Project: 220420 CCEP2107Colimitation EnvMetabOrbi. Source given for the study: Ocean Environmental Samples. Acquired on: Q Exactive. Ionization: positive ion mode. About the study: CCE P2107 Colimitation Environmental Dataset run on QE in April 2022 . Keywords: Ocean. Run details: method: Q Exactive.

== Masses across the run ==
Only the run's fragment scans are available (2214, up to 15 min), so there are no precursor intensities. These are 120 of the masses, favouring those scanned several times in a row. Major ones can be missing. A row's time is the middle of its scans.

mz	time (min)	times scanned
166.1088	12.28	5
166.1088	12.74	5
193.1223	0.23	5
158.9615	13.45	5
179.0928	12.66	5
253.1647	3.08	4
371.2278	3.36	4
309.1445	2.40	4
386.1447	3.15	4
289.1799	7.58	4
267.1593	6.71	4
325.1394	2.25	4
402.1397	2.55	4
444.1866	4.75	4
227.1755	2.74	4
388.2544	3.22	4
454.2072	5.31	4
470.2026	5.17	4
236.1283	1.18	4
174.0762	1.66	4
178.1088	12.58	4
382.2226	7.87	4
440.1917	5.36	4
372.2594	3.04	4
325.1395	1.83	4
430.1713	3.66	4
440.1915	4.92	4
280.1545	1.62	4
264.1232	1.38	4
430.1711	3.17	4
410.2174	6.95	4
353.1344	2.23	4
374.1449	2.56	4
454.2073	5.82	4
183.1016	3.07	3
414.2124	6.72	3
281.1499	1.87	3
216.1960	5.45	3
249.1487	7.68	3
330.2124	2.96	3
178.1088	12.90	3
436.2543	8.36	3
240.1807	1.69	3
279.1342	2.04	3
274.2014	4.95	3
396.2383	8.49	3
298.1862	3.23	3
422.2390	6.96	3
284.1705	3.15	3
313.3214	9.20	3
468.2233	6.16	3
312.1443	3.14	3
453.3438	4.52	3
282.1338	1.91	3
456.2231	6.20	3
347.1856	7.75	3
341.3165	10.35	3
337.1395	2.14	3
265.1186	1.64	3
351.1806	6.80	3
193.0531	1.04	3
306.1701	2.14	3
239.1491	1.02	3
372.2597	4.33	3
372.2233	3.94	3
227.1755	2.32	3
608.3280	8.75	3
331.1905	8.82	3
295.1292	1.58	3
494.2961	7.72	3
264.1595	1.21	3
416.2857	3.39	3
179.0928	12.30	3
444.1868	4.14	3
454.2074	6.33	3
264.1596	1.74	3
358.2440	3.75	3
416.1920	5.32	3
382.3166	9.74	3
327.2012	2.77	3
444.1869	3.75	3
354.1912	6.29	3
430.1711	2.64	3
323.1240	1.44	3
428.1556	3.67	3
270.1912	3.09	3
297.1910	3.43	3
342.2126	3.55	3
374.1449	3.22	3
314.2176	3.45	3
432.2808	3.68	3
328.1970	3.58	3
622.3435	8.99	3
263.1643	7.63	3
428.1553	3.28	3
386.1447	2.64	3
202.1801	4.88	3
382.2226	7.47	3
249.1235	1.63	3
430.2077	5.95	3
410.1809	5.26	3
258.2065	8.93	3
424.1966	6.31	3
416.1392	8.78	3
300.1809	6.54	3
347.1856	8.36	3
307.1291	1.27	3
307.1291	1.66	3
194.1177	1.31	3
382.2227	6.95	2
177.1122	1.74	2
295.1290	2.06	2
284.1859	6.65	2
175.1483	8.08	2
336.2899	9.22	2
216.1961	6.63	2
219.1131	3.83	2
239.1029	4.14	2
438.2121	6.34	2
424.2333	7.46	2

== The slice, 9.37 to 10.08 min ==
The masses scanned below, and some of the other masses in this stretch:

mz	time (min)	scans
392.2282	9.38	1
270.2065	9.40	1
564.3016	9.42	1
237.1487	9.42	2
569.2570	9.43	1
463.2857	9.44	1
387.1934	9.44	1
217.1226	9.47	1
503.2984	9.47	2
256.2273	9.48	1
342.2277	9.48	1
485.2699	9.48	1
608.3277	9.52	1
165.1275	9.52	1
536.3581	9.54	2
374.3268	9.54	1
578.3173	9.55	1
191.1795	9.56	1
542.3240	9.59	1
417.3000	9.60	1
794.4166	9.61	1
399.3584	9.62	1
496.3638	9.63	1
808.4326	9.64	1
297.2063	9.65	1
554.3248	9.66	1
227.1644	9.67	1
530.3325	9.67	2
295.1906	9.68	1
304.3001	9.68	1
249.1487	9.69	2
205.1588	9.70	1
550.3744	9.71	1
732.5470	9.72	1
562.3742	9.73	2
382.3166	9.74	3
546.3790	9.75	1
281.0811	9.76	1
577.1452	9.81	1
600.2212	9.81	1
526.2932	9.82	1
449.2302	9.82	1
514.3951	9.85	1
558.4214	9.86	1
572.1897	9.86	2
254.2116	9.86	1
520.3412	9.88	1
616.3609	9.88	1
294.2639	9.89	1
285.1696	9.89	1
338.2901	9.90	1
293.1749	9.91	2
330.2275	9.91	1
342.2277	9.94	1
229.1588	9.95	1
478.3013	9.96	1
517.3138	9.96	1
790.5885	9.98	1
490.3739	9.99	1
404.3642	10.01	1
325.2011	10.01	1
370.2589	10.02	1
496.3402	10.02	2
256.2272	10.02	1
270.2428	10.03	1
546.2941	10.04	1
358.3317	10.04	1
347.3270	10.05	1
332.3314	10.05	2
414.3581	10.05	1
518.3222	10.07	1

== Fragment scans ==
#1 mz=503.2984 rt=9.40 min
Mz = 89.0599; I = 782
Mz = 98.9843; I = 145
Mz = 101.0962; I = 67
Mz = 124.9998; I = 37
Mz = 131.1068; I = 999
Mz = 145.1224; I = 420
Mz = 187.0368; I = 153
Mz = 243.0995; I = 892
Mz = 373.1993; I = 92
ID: Likely formula C22H47O10P ([M+H]+, ion C22H48O10P+).
Chance of each structure for C22H47O10P [M+H]+:
- 0.22 CCCCOCCOCCOP(=O)(OCCOCCOCCC)OCCOCCOCCC (in silico)
- 0.78 something else
Annotated peaks:
- m/z 89.0599 C4H9O2+
- m/z 98.9843 H4O4P+
- m/z 101.0962 C6H13O+
- m/z 131.1068 C7H15O2+
- m/z 145.1224 C8H17O2+
- m/z 187.0368 C4H12O6P+
- m/z 243.0995 C8H20O6P+
- m/z 373.1993 C15H34O8P+

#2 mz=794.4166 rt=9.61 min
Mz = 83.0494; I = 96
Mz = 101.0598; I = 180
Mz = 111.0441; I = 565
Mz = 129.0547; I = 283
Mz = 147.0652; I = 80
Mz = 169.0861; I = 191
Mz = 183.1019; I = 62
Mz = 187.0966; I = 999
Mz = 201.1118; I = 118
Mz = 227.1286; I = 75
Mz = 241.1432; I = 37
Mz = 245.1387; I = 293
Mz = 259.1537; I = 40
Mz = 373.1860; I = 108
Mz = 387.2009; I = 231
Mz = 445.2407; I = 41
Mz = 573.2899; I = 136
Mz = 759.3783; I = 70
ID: Likely formula C37H60O17 ([M+NH4]+, ion C37H64NO17+).
Annotated peaks:
- m/z 83.0494 C5H7O+
- m/z 101.0598 C5H9O2+
- m/z 111.0441 C6H7O2+
- m/z 129.0547 C6H9O3+
- m/z 147.0652 C6H11O4+
- m/z 169.0861 C9H13O3+
- m/z 183.1019 C10H15O3+
- m/z 187.0966 C9H15O4+
- m/z 201.1118 C10H17O4+
- m/z 227.1286 C12H19O4+
- m/z 245.1387 C12H21O5+
- m/z 259.1537 C13H23O5+
- m/z 373.1860 C18H29O8+
- m/z 387.2009 C19H31O8+
- m/z 573.2899 C28H45O12+

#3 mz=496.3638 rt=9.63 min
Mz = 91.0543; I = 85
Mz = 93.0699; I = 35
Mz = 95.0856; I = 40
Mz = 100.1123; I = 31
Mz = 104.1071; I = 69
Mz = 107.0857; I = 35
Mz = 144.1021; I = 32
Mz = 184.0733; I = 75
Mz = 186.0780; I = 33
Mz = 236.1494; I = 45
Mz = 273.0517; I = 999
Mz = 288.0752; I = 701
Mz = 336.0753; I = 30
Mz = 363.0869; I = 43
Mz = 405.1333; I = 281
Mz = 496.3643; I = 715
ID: Tentative composition C28H50NO6+. A better scan would help confirm this. Some main peaks are unassigned, so the spectrum may be mixed.

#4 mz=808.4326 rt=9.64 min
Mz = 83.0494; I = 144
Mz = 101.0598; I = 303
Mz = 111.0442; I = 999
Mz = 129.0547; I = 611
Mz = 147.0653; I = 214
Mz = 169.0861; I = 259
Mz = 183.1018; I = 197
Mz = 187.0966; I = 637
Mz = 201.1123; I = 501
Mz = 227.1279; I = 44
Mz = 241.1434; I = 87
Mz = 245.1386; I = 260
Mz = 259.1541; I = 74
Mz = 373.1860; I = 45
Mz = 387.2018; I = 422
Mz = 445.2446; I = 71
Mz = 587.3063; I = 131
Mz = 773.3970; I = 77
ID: Tentative composition C38H66NO17+.
Chance of each structure for C38H62O17 [M+NH4]+:
- 0.14 C=CC(C)(CCC=C(C)C(=O)OC1C(C)OC(OC2C(OC(C)(C=C)CCC=C(C)C)OC(CO)C(O)C2O)C(O)C1O)OC1OC(CO)C(O)C(O)C1O
- 0.86 something else
Annotated peaks:
- m/z 83.0494 C5H7O+
- m/z 101.0598 C5H9O2+
- m/z 111.0442 C6H7O2+
- m/z 129.0547 C6H9O3+
- m/z 147.0653 C6H11O4+
- m/z 169.0861 C9H13O3+
- m/z 183.1018 C10H15O3+
- m/z 187.0966 C9H15O4+
- m/z 201.1123 C10H17O4+
- m/z 227.1279 C12H19O4+
- m/z 241.1434 C13H21O4+
- m/z 245.1386 C12H21O5+
- m/z 259.1541 C13H23O5+
- m/z 373.1860 C18H29O8+
- m/z 387.2018 C19H31O8+
- m/z 445.2446 C22H37O9+
- m/z 587.3063 C29H47O12+
- m/z 773.3970 C38H61O16+ loss of H2O + NH3

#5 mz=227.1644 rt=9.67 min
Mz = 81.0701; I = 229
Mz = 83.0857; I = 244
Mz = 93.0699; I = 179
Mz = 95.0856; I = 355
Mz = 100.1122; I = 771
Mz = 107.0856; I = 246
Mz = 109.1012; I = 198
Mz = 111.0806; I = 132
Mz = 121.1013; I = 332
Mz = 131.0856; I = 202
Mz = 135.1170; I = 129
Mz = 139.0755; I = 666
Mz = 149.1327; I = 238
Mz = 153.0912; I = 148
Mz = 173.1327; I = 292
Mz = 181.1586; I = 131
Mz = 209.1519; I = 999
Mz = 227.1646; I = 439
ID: Likely formula C13H22O3 ([M+H]+, ion C13H23O3+).
Annotated peaks:
- m/z 81.0701 C6H9+
- m/z 83.0857 C6H11+
- m/z 93.0699 C7H9+
- m/z 95.0856 C7H11+
- m/z 107.0856 C8H11+
- m/z 109.1012 C8H13+
- m/z 111.0806 C7H11O+
- m/z 121.1013 C9H13+
- m/z 131.0856 C10H11+
- m/z 135.1170 C10H15+ loss of C3H8O3
- m/z 139.0755 C8H11O2+ loss of C5H12O
- m/z 149.1327 C11H17+ loss of C2H6O3
- m/z 153.0912 C9H13O2+ loss of C4H10O
- m/z 173.1327 C13H17+ loss of 3 H2O
- m/z 181.1586 C12H21O+ loss of CH2O2
- m/z 227.1646 C13H23O3+ precursor

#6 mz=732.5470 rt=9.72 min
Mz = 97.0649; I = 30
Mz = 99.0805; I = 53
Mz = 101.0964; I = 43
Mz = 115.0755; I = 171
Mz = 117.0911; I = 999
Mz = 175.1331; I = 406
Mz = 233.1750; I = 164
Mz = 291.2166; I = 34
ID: Likely PPG (12), CC(O)COC(C)COC(C)COC(C)COC(C)COC(C)COC(C)COC(C)COC(C)COC(C)COC(C)COC(C)CO (C36H74O13, [M+NH4]+). Likely class: Organooxygen compounds.
Chance of each structure for C36H74O13 [M+NH4]+:
- 0.89 PPG (12), CC(O)COC(C)COC(C)COC(C)COC(C)COC(C)COC(C)COC(C)COC(C)COC(C)COC(C)COC(C)CO
- 0.11 something else
Annotated peaks:
- m/z 99.0805 C6H11O+
- m/z 101.0964 C6H13O+
- m/z 115.0755 C6H11O2+
- m/z 117.0911 C6H13O2+
- m/z 175.1331 C9H19O3+
- m/z 233.1750 C12H25O4+

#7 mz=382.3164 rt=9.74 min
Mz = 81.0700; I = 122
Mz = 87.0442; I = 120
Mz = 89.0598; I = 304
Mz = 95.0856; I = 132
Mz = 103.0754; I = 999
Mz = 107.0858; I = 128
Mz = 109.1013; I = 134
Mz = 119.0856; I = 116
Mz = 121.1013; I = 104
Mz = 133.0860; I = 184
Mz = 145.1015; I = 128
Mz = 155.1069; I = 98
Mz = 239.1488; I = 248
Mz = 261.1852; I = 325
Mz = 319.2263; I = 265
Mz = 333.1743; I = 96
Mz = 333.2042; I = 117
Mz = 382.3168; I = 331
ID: Likely formula C19H40O6 ([M+NH4]+, ion C19H44NO6+). Likely class: Organooxygen compounds. A better scan would help confirm this.
Annotated peaks:
- m/z 81.0700 C6H9+
- m/z 87.0442 C4H7O2+
- m/z 89.0598 C4H9O2+
- m/z 95.0856 C7H11+
- m/z 103.0754 C5H11O2+
- m/z 107.0858 C8H11+
- m/z 109.1013 C8H13+
- m/z 119.0856 C9H11+
- m/z 121.1013 C9H13+
- m/z 133.0860 C6H13O3+
- m/z 145.1015 C11H13+
- m/z 155.1069 C9H15O2+
- m/z 239.1488 C10H23O6+
- m/z 382.3168 C19H44NO6+ precursor

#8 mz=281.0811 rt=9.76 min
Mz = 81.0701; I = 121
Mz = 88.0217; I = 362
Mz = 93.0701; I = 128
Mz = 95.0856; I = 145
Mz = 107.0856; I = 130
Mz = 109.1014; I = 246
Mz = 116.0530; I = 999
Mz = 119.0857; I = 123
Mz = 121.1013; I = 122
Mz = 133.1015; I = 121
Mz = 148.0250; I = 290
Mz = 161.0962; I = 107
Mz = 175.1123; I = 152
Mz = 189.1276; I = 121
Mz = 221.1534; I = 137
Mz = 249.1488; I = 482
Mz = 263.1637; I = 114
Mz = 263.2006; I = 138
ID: Likely formula C10H20N2OS3 ([M+H]+, ion C10H21N2OS3+). A better scan would help confirm this.
Chance of each structure for C10H20N2OS3 [M+H]+:
- 0.22 S-(diethylcarbamothioylsulfanyl) N,N-diethylcarbamothioate, CCN(CC)C(=O)SSC(=S)N(CC)CC
- 0.78 something else
Annotated peaks:
- m/z 81.0701 C6H9+
- m/z 88.0217 C3H6NS+
- m/z 93.0701 C7H9+
- m/z 95.0856 C7H11+
- m/z 107.0856 C8H11+
- m/z 109.1014 C8H13+
- m/z 116.0530 C5H10NS+
- m/z 119.0857 C9H11+
- m/z 121.1013 C9H13+
- m/z 133.1015 C10H13+
- m/z 148.0250 C5H10NS2+

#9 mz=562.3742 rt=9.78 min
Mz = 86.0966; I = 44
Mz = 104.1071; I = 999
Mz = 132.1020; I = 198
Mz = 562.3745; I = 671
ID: [M+H]+ of C32H51NO7; a weak lead is LDGCC 22:6, CCC=CCC=CCC=CCC=CCC=CCC=CCCC(=O)OCC(O)COC(OCC[N+](C)(C)C)C(=O)[O-] or something close to it. Likely class: Glycerolipids.
Annotated peaks:
- m/z 86.0966 C5H12N+
- m/z 104.1071 C5H14NO+
- m/z 132.1020 C6H14NO2+
- m/z 562.3745 C32H52NO7+ precursor

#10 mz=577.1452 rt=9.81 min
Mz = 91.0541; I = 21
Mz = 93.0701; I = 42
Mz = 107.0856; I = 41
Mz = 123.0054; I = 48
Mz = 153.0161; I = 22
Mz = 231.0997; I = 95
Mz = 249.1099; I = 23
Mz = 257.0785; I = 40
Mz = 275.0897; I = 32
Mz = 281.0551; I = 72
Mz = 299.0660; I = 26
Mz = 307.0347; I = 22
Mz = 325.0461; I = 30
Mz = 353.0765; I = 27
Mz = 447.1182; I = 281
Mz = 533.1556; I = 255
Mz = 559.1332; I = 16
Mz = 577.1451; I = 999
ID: Mass differences fit CO2 to 533.1556. By mass alone: 107.0856 C8H11+, 93.0701 C7H9+, 91.0541 C7H7+. Tentative formulas, best first: C26H31ClNaO11+, score 0.26. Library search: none.

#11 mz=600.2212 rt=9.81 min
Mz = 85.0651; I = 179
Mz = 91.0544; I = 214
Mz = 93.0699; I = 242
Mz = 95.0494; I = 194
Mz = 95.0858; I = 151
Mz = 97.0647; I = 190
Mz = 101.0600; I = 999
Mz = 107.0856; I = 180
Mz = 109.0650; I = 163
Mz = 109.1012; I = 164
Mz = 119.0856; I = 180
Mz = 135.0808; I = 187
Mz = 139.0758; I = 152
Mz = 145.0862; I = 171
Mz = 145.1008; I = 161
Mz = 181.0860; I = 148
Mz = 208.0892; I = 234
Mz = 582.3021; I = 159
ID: By mass alone: 145.0862 C7H13O3+, 139.0758 C8H11O2+, 135.0808 C9H11O+, 119.0856 C9H11+, 109.1012 C8H13+, 109.0650 C7H9O+, 107.0856 C8H11+, 101.0600 C5H9O2+, 97.0647 C6H9O+, 95.0858 C7H11+, 95.0494 C6H7O+, 93.0699 C7H9+, 91.0544 C7H7+, 85.0651 C5H9O+. Possible markers: 91.0544 (benzyl or tropylium). Tentative formulas, best first: C27H39NO12P+, score 0.22. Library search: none.

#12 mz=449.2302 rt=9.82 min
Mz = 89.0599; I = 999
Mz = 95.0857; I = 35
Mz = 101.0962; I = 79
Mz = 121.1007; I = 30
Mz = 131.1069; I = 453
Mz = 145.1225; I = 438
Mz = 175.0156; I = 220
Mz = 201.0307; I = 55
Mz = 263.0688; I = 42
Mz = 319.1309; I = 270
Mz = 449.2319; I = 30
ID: Likely formula C21H37O8P ([M+H]+, ion C21H38O8P+).
Chance of each structure for C21H37O8P [M+H]+:
- 0.21 CCCCOCCOCCOP(=O)(OCCOCCOCCC)Oc1ccccc1 (in silico)
- 0.79 something else
Annotated peaks:
- m/z 89.0599 C4H9O2+
- m/z 101.0962 C6H13O+
- m/z 131.1069 C7H15O2+
- m/z 145.1225 C8H17O2+
- m/z 175.0156 C6H8O4P+
- m/z 201.0307 C8H10O4P+
- m/z 263.0688 C10H16O6P+
- m/z 319.1309 C14H24O6P+
- m/z 449.2319 C21H38O8P+ precursor

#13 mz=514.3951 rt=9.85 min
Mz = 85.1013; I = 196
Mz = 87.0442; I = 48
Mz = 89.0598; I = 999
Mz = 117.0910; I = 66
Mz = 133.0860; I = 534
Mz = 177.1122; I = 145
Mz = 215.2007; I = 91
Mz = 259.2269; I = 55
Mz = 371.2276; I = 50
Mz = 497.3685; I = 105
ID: Tentatively CCCCCCCCCOCCOCCOCCOCCOCCOCCOCCOCCO (C25H52O9, [M+NH4]+). Likely class: Organooxygen compounds.
Chance of each structure for C25H52O9 [M+NH4]+:
- 0.65 CCCCCCCCCOCCOCCOCCOCCOCCOCCOCCOCCO
- 0.35 something else
Annotated peaks:
- m/z 85.1013 C6H13+
- m/z 87.0442 C4H7O2+
- m/z 89.0598 C4H9O2+
- m/z 117.0910 C6H13O2+
- m/z 133.0860 C6H13O3+
- m/z 177.1122 C8H17O4+
- m/z 215.2007 C13H27O2+
- m/z 259.2269 C15H31O3+
- m/z 371.2276 C16H35O9+
- m/z 497.3685 C25H53O9+ loss of NH3

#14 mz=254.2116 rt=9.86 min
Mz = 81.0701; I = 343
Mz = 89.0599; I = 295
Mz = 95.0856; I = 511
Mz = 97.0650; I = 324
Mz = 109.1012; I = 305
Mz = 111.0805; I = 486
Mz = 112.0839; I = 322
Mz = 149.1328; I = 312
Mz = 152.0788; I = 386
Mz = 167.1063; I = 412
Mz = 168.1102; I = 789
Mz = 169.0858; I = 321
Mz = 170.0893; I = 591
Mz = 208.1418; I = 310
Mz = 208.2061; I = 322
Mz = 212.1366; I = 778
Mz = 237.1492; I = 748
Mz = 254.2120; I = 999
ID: Composition C15H28NO2+; not identified further. A better scan would help confirm this.

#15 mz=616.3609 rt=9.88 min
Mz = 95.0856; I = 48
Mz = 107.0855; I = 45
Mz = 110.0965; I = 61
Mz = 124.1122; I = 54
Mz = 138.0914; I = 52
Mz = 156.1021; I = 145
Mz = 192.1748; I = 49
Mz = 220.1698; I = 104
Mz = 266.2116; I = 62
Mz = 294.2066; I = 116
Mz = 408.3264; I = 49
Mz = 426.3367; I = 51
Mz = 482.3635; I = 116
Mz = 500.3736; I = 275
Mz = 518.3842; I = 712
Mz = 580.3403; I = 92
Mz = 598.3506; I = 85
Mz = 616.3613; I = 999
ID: Mass differences fit H2O to 598.3506, 2 H2O to 580.3403, H3PO4 to 518.3842. By mass alone: 156.1021 C8H14NO2+, 138.0914 C8H12NO+, 124.1122 C8H14N+, 110.0965 C7H12N+, 107.0855 C8H11+, 95.0856 C7H11+. Tentative formulas, best first: C33H55KNO7+, score 0.26. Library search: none.

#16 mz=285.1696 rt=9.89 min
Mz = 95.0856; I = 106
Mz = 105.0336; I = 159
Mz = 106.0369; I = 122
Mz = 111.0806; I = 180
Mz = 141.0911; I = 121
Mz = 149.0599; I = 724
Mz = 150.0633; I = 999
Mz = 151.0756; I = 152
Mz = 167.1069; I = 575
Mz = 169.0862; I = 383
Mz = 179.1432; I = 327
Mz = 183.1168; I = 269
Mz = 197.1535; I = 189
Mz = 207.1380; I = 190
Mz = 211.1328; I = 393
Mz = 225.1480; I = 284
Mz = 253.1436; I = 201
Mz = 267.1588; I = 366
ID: Likely formula C15H24O5 ([M+H]+, ion C15H25O5+).
Annotated peaks:
- m/z 95.0856 C7H11+
- m/z 105.0336 C7H5O+
- m/z 111.0806 C7H11O+
- m/z 141.0911 C8H13O2+
- m/z 149.0599 C9H9O2+
- m/z 151.0756 C9H11O2+
- m/z 167.1069 C10H15O2+
- m/z 169.0862 C9H13O3+
- m/z 179.1432 C12H19O+
- m/z 183.1168 C14H15+
- m/z 197.1535 C12H21O2+ loss of C3H4O3
- m/z 207.1380 C13H19O2+ loss of C2H6O3
- m/z 211.1328 C12H19O3+ loss of C3H6O2
- m/z 225.1480 C13H21O3+ loss of C2H4O2
- m/z 253.1436 C14H21O4+ loss of CH4O
- m/z 267.1588 C15H23O4+ loss of H2O

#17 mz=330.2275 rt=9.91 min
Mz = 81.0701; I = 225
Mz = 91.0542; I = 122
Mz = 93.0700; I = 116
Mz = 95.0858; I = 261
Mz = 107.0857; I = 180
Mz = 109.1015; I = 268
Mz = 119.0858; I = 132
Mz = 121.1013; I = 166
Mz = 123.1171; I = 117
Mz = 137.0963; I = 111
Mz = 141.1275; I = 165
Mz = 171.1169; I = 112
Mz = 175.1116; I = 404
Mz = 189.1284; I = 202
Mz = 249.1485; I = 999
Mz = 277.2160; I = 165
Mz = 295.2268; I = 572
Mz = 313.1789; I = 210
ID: Likely formula C17H28O5 ([M+NH4]+, ion C17H32NO5+). A better scan would help confirm this.
Annotated peaks:
- m/z 81.0701 C6H9+
- m/z 91.0542 C7H7+
- m/z 93.0700 C7H9+
- m/z 95.0858 C7H11+
- m/z 107.0857 C8H11+
- m/z 109.1015 C8H13+
- m/z 119.0858 C9H11+
- m/z 121.1013 C9H13+
- m/z 123.1171 C9H15+
- m/z 137.0963 C9H13O+
- m/z 141.1275 C9H17O+
- m/z 171.1169 C13H15+
- m/z 175.1116 C12H15O+
- m/z 249.1485 C15H21O3+

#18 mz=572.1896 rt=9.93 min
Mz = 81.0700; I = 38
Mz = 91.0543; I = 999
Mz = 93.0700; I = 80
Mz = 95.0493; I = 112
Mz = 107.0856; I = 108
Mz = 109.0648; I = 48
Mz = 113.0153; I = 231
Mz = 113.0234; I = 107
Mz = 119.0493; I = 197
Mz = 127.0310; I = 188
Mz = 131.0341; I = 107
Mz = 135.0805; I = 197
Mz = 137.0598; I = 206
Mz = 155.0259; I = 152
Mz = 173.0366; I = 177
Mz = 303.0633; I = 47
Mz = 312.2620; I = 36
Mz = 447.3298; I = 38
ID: By mass alone: 137.0598 C8H9O2+, 135.0805 C9H11O+, 131.0341 C5H7O4+, 113.0234 C5H5O3+, 107.0856 C8H11+, 95.0493 C6H7O+, 93.0700 C7H9+, 91.0543 C7H7+. Possible markers: 91.0543 (benzyl or tropylium). Tentative formulas, best first: C25H35NO12P+, score 0.20. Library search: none.

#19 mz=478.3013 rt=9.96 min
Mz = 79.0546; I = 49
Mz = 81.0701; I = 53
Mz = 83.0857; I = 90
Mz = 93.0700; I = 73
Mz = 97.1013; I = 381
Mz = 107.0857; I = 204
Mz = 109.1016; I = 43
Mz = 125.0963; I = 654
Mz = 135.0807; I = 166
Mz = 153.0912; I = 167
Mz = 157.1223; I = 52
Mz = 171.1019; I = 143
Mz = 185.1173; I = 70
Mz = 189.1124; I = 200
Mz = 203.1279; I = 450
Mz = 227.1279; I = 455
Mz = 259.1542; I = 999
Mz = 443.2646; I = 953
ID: Tentative composition C23H44NO9+.
Annotated peaks:
- m/z 79.0546 C6H7+
- m/z 81.0701 C6H9+
- m/z 83.0857 C6H11+
- m/z 93.0700 C7H9+
- m/z 97.1013 C7H13+
- m/z 107.0857 C8H11+
- m/z 109.1016 C8H13+
- m/z 125.0963 C8H13O+
- m/z 135.0807 C9H11O+
- m/z 153.0912 C9H13O2+
- m/z 157.1223 C9H17O2+
- m/z 171.1019 C9H15O3+
- m/z 185.1173 C10H17O3+
- m/z 189.1124 C9H17O4+
- m/z 203.1279 C10H19O4+
- m/z 227.1279 C12H19O4+
- m/z 259.1542 C13H23O5+
- m/z 443.2646 C23H39O8+ loss of H2O + NH3

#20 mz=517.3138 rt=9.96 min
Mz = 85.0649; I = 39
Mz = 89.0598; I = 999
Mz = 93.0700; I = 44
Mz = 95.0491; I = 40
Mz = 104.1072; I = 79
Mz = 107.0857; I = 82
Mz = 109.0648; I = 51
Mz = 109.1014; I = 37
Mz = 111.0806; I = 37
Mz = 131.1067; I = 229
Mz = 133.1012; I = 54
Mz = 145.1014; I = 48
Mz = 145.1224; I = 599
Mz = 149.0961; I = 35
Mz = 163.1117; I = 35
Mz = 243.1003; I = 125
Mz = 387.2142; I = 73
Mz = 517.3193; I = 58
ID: Likely formula C23H49O10P ([M+H]+, ion C23H50O10P+).
Chance of each structure for C23H49O10P [M+H]+:
- 0.16 CCCCOCCOCCOP(=O)(OCCOCCOCCC)OCCOCCOCCCC (in silico)
- 0.84 something else
Annotated peaks:
- m/z 89.0598 C4H9O2+
- m/z 93.0700 C7H9+
- m/z 95.0491 C6H7O+
- m/z 107.0857 C8H11+
- m/z 109.0648 C7H9O+
- m/z 131.1067 C7H15O2+
- m/z 133.1012 C10H13+
- m/z 145.1014 C11H13+
- m/z 145.1224 C8H17O2+
- m/z 243.1003 C8H20O6P+
- m/z 387.2142 C16H36O8P+
- m/z 517.3193 C23H50O10P+ precursor

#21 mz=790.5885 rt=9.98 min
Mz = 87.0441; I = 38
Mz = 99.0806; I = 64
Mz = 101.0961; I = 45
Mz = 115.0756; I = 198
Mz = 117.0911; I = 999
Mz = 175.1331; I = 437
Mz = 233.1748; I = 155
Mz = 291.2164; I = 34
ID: Likely CC(O)COC(C)COC(C)COC(C)COC(C)COC(C)COC(C)COC(C)COC(C)COC(C)COC(C)COC(C)COC(C)CO (C39H80O14, [M+NH4]+). Likely class: Organooxygen compounds.
Chance of each structure for C39H80O14 [M+NH4]+:
- 0.76 CC(O)COC(C)COC(C)COC(C)COC(C)COC(C)COC(C)COC(C)COC(C)COC(C)COC(C)COC(C)COC(C)CO
- 0.24 something else
Annotated peaks:
- m/z 99.0806 C6H11O+
- m/z 101.0961 C6H13O+
- m/z 115.0756 C6H11O2+
- m/z 117.0911 C6H13O2+
- m/z 175.1331 C9H19O3+
- m/z 233.1748 C12H25O4+

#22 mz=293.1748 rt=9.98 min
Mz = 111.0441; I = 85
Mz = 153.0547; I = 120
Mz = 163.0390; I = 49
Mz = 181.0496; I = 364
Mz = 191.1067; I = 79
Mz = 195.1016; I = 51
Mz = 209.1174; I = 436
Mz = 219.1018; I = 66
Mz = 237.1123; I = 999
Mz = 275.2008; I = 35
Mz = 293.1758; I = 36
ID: Likely formula C17H24O4 ([M+H]+, ion C17H25O4+).
Annotated peaks:
- m/z 111.0441 C6H7O2+
- m/z 153.0547 C8H9O3+
- m/z 163.0390 C9H7O3+
- m/z 181.0496 C9H9O4+
- m/z 191.1067 C12H15O2+
- m/z 195.1016 C11H15O3+ loss of C6H10O
- m/z 209.1174 C12H17O3+ loss of C5H8O
- m/z 219.1018 C13H15O3+ loss of C4H10O
- m/z 237.1123 C13H17O4+ loss of C4H8
- m/z 293.1758 C17H25O4+ precursor

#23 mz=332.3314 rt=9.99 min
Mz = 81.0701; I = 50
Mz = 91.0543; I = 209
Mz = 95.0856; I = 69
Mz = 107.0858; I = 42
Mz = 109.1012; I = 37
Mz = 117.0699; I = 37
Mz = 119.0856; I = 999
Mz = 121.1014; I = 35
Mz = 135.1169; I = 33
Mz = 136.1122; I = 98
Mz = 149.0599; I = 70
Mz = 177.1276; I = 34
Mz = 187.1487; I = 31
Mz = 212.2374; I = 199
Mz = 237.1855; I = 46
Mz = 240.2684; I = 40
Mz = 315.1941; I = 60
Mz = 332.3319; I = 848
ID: Composition C23H42N+; not identified further. A better scan would help confirm this.
Annotated peaks:
- m/z 81.0701 C6H9+
- m/z 91.0543 C7H7+
- m/z 95.0856 C7H11+
- m/z 107.0858 C8H11+
- m/z 119.0856 C9H11+
- m/z 136.1122 C9H14N+
- m/z 212.2374 C14H30N+
- m/z 332.3319 C23H42N+ precursor

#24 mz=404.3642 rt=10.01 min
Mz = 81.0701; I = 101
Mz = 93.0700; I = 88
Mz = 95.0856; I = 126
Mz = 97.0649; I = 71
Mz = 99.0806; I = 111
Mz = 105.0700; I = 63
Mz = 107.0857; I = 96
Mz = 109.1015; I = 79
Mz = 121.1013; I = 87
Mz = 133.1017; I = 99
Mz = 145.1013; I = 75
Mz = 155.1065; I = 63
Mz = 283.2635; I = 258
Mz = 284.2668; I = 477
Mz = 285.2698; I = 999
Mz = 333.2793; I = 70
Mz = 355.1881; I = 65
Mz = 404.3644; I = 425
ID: By mass alone: 155.1065 C9H15O2+, 145.1013 C11H13+, 133.1017 C10H13+, 121.1013 C9H13+, 109.1015 C8H13+, 107.0857 C8H11+, 105.0700 C8H9+, 99.0806 C6H11O+, 97.0649 C6H9O+, 95.0856 C7H11+, 93.0700 C7H9+, 81.0701 C6H9+. Formula: undetermined. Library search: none.

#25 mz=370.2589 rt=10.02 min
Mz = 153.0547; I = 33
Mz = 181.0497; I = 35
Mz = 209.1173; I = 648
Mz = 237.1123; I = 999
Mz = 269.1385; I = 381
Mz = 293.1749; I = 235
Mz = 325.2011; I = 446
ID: Tentative composition C20H36NO5+.
Annotated peaks:
- m/z 209.1173 C12H17O3+
- m/z 269.1385 C14H21O5+
- m/z 293.1749 C17H25O4+
- m/z 325.2011 C18H29O5+ loss of C2H7N

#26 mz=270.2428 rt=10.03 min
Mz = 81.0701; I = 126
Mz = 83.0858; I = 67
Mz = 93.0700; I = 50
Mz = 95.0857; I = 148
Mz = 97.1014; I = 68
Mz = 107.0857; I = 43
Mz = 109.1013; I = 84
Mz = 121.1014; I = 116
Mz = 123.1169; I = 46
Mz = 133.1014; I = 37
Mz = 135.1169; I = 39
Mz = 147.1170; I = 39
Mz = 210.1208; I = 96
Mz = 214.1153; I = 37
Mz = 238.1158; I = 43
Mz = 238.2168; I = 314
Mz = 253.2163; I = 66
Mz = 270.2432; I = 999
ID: Likely formula C16H31NO2 ([M+H]+, ion C16H32NO2+).
Chance of each structure for C16H31NO2 [M+H]+:
- 0.11 COC(=O)CCCCCCCC=CCCCCCN (in silico)
- 0.89 something else
Annotated peaks:
- m/z 81.0701 C6H9+
- m/z 83.0858 C6H11+
- m/z 93.0700 C7H9+
- m/z 95.0857 C7H11+
- m/z 97.1014 C7H13+
- m/z 107.0857 C8H11+
- m/z 109.1013 C8H13+
- m/z 121.1014 C9H13+
- m/z 123.1169 C9H15+
- m/z 133.1014 C10H13+
- m/z 135.1169 C10H15+
- m/z 147.1170 C11H15+
- m/z 238.2168 C15H28NO+ loss of CH4O
- m/z 253.2163 C16H29O2+ loss of NH3
- m/z 270.2432 C16H32NO2+ precursor

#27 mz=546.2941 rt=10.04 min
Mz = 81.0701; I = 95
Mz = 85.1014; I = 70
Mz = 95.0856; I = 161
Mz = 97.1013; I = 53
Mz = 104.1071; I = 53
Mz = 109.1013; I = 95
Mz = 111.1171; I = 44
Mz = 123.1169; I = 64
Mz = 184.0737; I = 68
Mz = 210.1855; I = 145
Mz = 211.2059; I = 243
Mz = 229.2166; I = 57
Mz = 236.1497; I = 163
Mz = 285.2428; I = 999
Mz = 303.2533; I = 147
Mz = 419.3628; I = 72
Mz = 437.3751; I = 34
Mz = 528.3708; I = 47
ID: A weak lead: SQMG 14:0, C23H44O11S, [M+NH4]+.
Annotated peaks:
- m/z 81.0701 C6H9+
- m/z 85.1014 C6H13+
- m/z 95.0856 C7H11+
- m/z 97.1013 C7H13+
- m/z 109.1013 C8H13+
- m/z 111.1171 C8H15+
- m/z 123.1169 C9H15+
- m/z 210.1855 C13H24NO+
- m/z 211.2059 C14H27O+
- m/z 229.2166 C14H29O2+
- m/z 236.1497 C10H22NO5+
- m/z 285.2428 C17H33O3+
- m/z 303.2533 C17H35O4+

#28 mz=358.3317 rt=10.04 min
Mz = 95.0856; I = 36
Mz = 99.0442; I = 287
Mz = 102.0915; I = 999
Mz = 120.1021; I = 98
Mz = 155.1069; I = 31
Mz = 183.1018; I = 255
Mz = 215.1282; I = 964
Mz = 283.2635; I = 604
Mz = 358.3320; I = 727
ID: Composition C21H44NO3+; not identified further. A better scan would help confirm this.
Annotated peaks:
- m/z 99.0442 C5H7O2+
- m/z 283.2635 C18H35O2+ loss of C3H9NO
- m/z 358.3320 C21H44NO3+ precursor

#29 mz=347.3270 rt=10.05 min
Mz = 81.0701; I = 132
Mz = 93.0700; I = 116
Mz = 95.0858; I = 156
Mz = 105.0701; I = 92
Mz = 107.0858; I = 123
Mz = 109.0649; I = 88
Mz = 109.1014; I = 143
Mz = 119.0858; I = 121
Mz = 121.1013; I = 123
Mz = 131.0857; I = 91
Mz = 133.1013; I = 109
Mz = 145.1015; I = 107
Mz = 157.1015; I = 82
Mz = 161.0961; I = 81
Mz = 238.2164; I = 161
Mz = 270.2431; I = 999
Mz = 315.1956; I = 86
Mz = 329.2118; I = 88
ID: By mass alone: 145.1015 C11H13+, 133.1013 C10H13+, 131.0857 C10H11+, 121.1013 C9H13+, 119.0858 C9H11+, 109.1014 C8H13+, 109.0649 C7H9O+, 107.0858 C8H11+, 105.0701 C8H9+, 95.0858 C7H11+, 93.0700 C7H9+, 81.0701 C6H9+. Tentative formulas, best first: C19H43N2O3+, score 0.44. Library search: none.

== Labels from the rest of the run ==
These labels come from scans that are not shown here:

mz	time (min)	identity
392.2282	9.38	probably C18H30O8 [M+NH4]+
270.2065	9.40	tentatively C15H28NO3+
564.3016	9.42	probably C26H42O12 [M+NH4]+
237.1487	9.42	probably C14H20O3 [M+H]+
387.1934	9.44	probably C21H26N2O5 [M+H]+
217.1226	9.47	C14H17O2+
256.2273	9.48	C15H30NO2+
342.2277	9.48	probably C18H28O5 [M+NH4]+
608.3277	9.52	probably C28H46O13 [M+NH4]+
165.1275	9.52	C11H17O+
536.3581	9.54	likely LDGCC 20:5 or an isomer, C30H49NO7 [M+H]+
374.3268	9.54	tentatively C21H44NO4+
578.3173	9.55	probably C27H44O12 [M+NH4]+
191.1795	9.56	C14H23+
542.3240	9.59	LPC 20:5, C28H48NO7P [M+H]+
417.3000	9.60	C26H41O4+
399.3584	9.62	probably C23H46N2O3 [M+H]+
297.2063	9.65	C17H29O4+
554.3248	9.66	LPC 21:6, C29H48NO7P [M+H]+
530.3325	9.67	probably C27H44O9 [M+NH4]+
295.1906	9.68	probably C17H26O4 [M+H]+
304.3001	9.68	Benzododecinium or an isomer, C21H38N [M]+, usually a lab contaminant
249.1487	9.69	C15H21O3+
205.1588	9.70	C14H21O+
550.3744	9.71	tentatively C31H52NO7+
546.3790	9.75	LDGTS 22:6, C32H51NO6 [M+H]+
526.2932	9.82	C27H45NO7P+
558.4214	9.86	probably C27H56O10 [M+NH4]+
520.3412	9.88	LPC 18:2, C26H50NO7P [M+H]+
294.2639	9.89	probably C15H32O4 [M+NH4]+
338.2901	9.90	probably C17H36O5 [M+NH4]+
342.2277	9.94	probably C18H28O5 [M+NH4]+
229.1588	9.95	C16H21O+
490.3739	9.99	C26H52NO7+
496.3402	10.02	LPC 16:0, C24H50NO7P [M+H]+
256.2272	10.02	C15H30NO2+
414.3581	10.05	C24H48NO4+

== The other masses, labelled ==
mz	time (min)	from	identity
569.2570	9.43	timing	probably [M+Na]+ of the molecule that gives 564.3016 (C26H42O12)
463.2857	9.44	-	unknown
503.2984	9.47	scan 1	probably C22H47O10P [M+H]+
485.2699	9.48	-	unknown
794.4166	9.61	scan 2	probably C37H60O17 [M+NH4]+
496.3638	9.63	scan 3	tentatively C28H50NO6+ (the spectrum may be mixed)
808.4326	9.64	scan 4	tentatively C38H66NO17+
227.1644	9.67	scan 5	probably C13H22O3 [M+H]+
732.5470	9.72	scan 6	likely PPG (12), C36H74O13 [M+NH4]+, usually a lab contaminant
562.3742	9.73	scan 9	tentatively LDGCC 22:6 or an isomer, C32H51NO7 [M+H]+
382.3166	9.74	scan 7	probably C19H40O6 [M+NH4]+
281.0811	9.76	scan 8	probably C10H20N2OS3 [M+H]+
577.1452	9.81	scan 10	unknown
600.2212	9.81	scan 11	unknown
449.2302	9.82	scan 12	probably C21H37O8P [M+H]+
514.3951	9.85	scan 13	tentatively CCCCCCCCCOCCOCCOCCOCCOCCOCCOCCOCCO, C25H52O9 [M+NH4]+, usually a lab contaminant
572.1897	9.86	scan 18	unknown
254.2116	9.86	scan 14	probably C15H28NO2+
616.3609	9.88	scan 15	unknown
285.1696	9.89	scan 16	probably C15H24O5 [M+H]+
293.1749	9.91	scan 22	probably C17H24O4 [M+H]+
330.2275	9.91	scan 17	probably C17H28O5 [M+NH4]+
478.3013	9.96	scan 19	tentatively C23H44NO9+
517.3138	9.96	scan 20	probably C23H49O10P [M+H]+
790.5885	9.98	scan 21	likely CC(O)COC(C)COC(C)COC(C)COC(C)COC(C)COC(C)COC(C)COC(C)COC(C)COC(C)COC(C)COC(C)CO, C39H80O14 [M+NH4]+, usually a lab contaminant
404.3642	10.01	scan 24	unknown
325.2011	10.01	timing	probably [M+H]+ of the molecule that gives 342.2277 (C18H28O5)
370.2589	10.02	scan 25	tentatively C20H36NO5+
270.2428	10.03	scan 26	probably C16H31NO2 [M+H]+
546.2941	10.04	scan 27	tentatively SQMG 14:0, C23H44O11S [M+NH4]+
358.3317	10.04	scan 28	probably C21H44NO3+
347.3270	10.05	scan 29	unknown
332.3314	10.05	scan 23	probably C23H42N+
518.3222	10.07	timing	probably [M+Na]+ of the molecule that gives 496.3402 (LPC 16:0)

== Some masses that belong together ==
- At 9.42 min, 2 masses probably come from one molecule, C26H42O12: 564.3016 [M+NH4]+ and 569.2570 [M+Na]+.
- At 9.94 min, 2 masses probably come from one molecule, C18H28O5: 342.2277 [M+NH4]+ and 325.2011 [M+H]+.
- At 10.02 min, 2 masses probably come from one molecule, LPC 16:0 (C24H50NO7P): 496.3402 [M+H]+ and 518.3222 [M+Na]+.